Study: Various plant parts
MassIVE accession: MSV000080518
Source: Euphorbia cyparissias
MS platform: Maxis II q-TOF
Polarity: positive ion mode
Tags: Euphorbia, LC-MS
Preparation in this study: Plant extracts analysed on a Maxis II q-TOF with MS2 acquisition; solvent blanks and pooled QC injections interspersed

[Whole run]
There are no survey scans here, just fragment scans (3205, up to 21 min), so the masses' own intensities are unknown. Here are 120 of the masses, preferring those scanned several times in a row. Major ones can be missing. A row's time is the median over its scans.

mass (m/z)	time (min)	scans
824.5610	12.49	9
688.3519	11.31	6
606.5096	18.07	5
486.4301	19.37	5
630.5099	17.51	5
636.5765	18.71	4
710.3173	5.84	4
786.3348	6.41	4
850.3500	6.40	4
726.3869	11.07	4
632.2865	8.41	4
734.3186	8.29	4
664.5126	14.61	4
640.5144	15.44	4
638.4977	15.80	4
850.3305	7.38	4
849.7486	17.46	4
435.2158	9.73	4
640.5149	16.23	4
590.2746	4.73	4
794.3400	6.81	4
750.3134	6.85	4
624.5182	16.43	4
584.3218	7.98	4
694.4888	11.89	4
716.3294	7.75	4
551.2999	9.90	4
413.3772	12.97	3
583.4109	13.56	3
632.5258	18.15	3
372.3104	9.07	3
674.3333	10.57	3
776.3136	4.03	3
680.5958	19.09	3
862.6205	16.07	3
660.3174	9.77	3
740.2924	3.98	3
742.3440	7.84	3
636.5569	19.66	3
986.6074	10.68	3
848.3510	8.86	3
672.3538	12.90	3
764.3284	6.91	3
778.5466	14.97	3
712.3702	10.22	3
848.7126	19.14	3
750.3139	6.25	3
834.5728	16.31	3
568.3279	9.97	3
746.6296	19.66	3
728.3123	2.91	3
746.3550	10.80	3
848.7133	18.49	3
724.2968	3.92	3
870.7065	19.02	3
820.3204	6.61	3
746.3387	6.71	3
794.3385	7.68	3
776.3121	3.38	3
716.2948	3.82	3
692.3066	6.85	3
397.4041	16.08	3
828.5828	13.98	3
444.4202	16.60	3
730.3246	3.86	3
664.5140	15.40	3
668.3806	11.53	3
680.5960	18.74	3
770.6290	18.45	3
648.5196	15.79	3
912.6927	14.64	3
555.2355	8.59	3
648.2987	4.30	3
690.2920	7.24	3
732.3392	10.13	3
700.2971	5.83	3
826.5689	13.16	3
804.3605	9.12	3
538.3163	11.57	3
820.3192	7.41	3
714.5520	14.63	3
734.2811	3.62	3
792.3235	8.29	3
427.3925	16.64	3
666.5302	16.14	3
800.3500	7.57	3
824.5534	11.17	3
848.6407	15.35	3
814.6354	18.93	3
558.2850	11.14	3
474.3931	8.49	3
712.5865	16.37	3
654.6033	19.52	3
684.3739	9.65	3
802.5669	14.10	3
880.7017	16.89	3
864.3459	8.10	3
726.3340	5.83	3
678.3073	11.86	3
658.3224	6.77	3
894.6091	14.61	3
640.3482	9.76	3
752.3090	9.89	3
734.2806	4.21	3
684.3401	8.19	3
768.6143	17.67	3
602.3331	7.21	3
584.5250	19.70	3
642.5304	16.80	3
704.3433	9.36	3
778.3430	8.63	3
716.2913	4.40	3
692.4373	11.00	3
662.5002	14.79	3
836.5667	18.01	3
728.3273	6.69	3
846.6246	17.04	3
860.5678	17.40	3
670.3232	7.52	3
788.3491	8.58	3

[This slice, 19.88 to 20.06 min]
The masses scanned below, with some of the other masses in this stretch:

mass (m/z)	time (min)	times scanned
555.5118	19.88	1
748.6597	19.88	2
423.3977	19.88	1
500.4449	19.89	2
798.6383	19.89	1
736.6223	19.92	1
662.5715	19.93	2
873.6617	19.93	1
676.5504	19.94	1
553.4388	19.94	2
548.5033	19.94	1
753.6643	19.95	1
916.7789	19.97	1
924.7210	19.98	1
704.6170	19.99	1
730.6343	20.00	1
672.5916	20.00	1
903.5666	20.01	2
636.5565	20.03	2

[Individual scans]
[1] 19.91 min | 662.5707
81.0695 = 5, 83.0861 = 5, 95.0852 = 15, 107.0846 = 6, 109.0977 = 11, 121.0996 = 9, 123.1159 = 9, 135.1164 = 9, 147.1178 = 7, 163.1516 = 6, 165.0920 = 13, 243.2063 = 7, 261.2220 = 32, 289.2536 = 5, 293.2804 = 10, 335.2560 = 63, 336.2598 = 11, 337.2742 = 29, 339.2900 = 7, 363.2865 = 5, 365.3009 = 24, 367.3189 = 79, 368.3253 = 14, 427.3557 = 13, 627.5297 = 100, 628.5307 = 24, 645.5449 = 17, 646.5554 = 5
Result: Composition C41H76NO5+; not identified further. Likely class: Glycerolipids.
Assigned peaks:
  m/z 81.0695 C6H9+
  m/z 83.0861 C6H11+
  m/z 95.0852 C7H11+
  m/z 107.0846 C8H11+
  m/z 123.1159 C9H15+
  m/z 135.1164 C10H15+
  m/z 147.1178 C11H15+
  m/z 165.0920 C10H13O2+
  m/z 261.2220 C18H29O+
  m/z 289.2536 C20H33O+
  m/z 335.2560 C21H35O3+
  m/z 337.2742 C21H37O3+
  m/z 339.2900 C21H39O3+
  m/z 363.2865 C23H39O3+
  m/z 367.3189 C23H43O3+
  m/z 627.5297 C41H71O4+
  m/z 645.5449 C41H73O5+

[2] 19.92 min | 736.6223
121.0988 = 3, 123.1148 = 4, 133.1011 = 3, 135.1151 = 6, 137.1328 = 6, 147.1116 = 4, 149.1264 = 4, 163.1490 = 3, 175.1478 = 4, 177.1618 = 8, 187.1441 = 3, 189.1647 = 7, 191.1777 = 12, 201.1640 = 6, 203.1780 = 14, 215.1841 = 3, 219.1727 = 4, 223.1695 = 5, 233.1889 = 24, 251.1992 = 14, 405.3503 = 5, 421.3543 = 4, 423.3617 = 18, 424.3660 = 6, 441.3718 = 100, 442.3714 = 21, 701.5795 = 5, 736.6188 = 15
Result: Tentative composition C48H82NO4+.
Assigned peaks:
  m/z 137.1328 C10H17+
  m/z 189.1647 C14H21+
  m/z 201.1640 C15H21+
  m/z 203.1780 C15H23+
  m/z 223.1695 C14H23O2+
  m/z 233.1889 C16H25O+
  m/z 251.1992 C16H27O2+
  m/z 405.3503 C30H45+
  m/z 423.3617 C30H47O+
  m/z 441.3718 C30H49O2+
  m/z 442.3714 C29H48NO2+
  m/z 736.6188 precursor

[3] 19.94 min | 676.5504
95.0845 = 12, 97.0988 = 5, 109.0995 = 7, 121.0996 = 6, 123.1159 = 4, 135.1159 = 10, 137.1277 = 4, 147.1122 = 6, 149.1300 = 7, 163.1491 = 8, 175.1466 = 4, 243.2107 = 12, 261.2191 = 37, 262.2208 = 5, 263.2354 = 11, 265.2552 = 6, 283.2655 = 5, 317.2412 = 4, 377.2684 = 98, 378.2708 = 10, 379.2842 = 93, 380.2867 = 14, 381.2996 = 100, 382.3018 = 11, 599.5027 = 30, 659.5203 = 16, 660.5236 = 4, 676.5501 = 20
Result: C41H74NO6+; most likely C41H70O6 as [M+NH4]+. No structure assigned. Likely class: Glycerolipids.
Assigned peaks:
  m/z 95.0845 C7H11+
  m/z 123.1159 C9H15+
  m/z 135.1159 C10H15+
  m/z 163.1491 C12H19+
  m/z 243.2107 C18H27+
  m/z 263.2354 C18H31O+
  m/z 377.2684 C23H37O4+
  m/z 379.2842 C23H39O4+
  m/z 381.2996 C23H41O4+
  m/z 599.5027 C39H67O4+
  m/z 659.5203 C41H71O6+
  m/z 676.5501 precursor

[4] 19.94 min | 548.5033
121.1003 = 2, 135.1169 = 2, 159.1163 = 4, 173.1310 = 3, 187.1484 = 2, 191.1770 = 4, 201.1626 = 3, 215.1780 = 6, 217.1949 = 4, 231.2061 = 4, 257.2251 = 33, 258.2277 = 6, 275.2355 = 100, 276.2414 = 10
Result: C35H66NO3+; most likely C35H62O3 as [M+NH4]+. No structure assigned.
Assigned peaks:
  m/z 159.1163 C12H15+
  m/z 215.1780 C16H23+
  m/z 257.2251 C19H29+
  m/z 275.2355 C19H31O+

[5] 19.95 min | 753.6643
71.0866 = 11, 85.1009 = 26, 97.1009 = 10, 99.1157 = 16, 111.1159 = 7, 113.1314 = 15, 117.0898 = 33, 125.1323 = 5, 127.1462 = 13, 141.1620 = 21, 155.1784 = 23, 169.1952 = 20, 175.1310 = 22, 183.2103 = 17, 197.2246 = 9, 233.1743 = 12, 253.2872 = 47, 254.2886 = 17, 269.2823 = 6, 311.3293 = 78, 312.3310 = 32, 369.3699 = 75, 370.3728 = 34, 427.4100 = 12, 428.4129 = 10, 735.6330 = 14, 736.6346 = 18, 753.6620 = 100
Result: Tentative composition C42H90NO9+. What was isolated is the M+1 isotope of that ion.

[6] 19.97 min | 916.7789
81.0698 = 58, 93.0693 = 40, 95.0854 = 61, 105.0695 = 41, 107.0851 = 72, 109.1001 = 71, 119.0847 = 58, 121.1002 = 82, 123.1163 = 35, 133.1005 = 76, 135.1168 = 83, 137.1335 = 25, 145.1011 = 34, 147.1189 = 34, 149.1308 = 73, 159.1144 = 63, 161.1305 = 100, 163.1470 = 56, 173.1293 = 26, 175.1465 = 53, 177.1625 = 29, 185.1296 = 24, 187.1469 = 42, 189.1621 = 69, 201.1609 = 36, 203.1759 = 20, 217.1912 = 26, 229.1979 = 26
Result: Fragments with one fitting formula: 145.1011 C11H13+, 137.1335 C10H17+, 135.1168 C10H15+, 107.0851 C8H11+, 105.0695 C8H9+, 95.0854 C7H11+, 81.0698 C6H9+.

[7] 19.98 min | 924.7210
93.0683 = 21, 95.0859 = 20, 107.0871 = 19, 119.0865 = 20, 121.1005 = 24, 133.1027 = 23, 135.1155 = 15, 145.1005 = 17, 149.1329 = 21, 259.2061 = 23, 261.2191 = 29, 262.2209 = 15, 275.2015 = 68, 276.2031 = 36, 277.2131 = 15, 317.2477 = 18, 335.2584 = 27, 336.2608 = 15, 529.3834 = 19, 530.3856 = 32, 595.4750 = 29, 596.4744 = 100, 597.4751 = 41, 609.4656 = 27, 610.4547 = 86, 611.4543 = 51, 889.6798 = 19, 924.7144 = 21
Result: Fragments with one fitting formula: 149.1329 C11H17+, 119.0865 C9H11+, 95.0859 C7H11+.

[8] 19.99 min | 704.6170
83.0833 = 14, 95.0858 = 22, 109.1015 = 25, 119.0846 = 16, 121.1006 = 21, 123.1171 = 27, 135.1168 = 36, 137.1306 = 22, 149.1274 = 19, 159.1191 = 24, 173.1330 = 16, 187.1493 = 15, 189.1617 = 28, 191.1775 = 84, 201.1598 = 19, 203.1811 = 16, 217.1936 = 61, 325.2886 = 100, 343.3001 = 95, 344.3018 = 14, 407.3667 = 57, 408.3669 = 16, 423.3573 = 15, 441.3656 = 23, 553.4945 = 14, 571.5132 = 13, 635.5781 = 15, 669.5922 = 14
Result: C44H82NO5+; most likely C44H78O5 as [M+NH4]+. No structure assigned.
Assigned peaks:
  m/z 95.0858 C7H11+
  m/z 109.1015 C8H13+
  m/z 119.0846 C9H11+
  m/z 121.1006 C9H13+
  m/z 123.1171 C9H15+
  m/z 135.1168 C10H15+
  m/z 173.1330 C13H17+
  m/z 187.1493 C14H19+
  m/z 217.1936 C16H25+
  m/z 325.2886 C24H37+
  m/z 343.3001 C24H39O+

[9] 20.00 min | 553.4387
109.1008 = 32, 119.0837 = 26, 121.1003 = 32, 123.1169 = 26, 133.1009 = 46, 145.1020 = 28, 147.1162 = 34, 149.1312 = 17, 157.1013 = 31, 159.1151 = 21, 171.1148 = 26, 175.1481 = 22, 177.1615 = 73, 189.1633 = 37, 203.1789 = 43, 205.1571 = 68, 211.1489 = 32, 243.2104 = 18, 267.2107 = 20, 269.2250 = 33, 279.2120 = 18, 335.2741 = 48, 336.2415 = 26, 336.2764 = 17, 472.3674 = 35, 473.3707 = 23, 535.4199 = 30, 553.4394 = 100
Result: C40H57O+; most likely C40H56O as [M+H]+. No structure assigned.
Ranked candidates for C40H56O [M+H]+:
  beta-Cryptoxanthin, CC(C=CC=C(C)C=CC1=C(C)CCCC1(C)C)=CC=CC=C(C)C=CC=C(C)C=CC1=C(C)CC(O)CC1(C)C, p=8%
  Mutatochrome, CC(C=CC=C(C)C=CC1=C(C)CCCC1(C)C)=CC=CC=C(C)C=CC=C(C)C1C=C2C(C)(C)CCCC2(C)O1, p=5%
  beta-carotene 5,6-epoxide, CC(C=CC=C(C)C=CC1=C(C)CCCC1(C)C)=CC=CC=C(C)C=CC=C(C)C=CC12OC1(C)CCCC2(C)C, p=4%
  not listed, p=83%
Assigned peaks:
  m/z 109.1008 C8H13+
  m/z 121.1003 C9H13+
  m/z 123.1169 C9H15+
  m/z 133.1009 C10H13+
  m/z 145.1020 C11H13+
  m/z 147.1162 C11H15+
  m/z 157.1013 C12H13+
  m/z 175.1481 C13H19+
  m/z 189.1633 C14H21+
  m/z 203.1789 C15H23+
  m/z 205.1571 C14H21O+
  m/z 211.1489 C16H19+
  m/z 243.2104 C18H27+
  m/z 267.2107 C20H27+
  m/z 269.2250 C20H29+
  m/z 279.2120 C21H27+
  m/z 335.2741 C25H35+
  m/z 472.3674 C34H48O+•
  m/z 553.4394 precursor

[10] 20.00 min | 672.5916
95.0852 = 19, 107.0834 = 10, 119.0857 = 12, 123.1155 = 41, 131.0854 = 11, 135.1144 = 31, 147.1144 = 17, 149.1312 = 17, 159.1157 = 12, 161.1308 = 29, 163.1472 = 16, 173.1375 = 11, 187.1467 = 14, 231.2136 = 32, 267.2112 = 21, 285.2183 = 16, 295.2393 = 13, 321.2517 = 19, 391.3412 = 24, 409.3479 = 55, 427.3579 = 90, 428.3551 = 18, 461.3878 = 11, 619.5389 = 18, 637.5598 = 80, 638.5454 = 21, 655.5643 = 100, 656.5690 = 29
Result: Losses from the precursor: NH3 to 655.5643. Fragments with one fitting formula: 131.0854 C10H11+, 119.0857 C9H11+, 95.0852 C7H11+.

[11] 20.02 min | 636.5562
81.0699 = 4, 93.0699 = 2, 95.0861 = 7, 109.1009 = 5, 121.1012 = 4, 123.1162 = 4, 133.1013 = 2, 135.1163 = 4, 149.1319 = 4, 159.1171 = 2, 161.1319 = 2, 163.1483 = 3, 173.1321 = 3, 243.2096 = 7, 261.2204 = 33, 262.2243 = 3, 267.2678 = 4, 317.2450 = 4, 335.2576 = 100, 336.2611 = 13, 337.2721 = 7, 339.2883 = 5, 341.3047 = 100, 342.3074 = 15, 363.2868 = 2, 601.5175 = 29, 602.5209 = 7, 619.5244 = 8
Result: Level 3: DG 18:0_18:3 | C39H70O5 | [M+NH4]+. Chain lengths come from the fragments; sn-positions and double-bond positions are open.
Assigned peaks:
  m/z 95.0861 C7H11+
  m/z 109.1009 C8H13+
  m/z 121.1012 C9H13+
  m/z 243.2096 C18H27+
  m/z 261.2204 C18H29O+
  m/z 335.2576 C21H35O3+
  m/z 337.2721 C21H37O3+
  m/z 339.2883 C21H39O3+
  m/z 341.3047 C21H41O3+
  m/z 601.5175 C39H69O4+

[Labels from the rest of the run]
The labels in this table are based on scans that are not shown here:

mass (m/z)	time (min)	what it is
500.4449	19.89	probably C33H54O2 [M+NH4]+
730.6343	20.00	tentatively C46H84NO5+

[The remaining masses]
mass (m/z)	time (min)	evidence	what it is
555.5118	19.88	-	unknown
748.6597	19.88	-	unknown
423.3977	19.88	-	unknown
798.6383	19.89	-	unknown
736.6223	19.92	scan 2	tentatively C48H82NO4+
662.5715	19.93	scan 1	C41H76NO5+
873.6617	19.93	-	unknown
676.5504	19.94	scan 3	probably C41H70O6 [M+NH4]+
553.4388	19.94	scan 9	probably C40H56O [M+H]+
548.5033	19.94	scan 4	probably C35H62O3 [M+NH4]+
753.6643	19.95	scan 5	perhaps an isotope peak of C42H90NO9+
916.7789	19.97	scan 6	unknown
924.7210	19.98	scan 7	unknown
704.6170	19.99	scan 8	probably C44H78O5 [M+NH4]+
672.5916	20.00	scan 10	unknown
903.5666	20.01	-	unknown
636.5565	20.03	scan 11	DG 18:0_18:3, C39H70O5 [M+NH4]+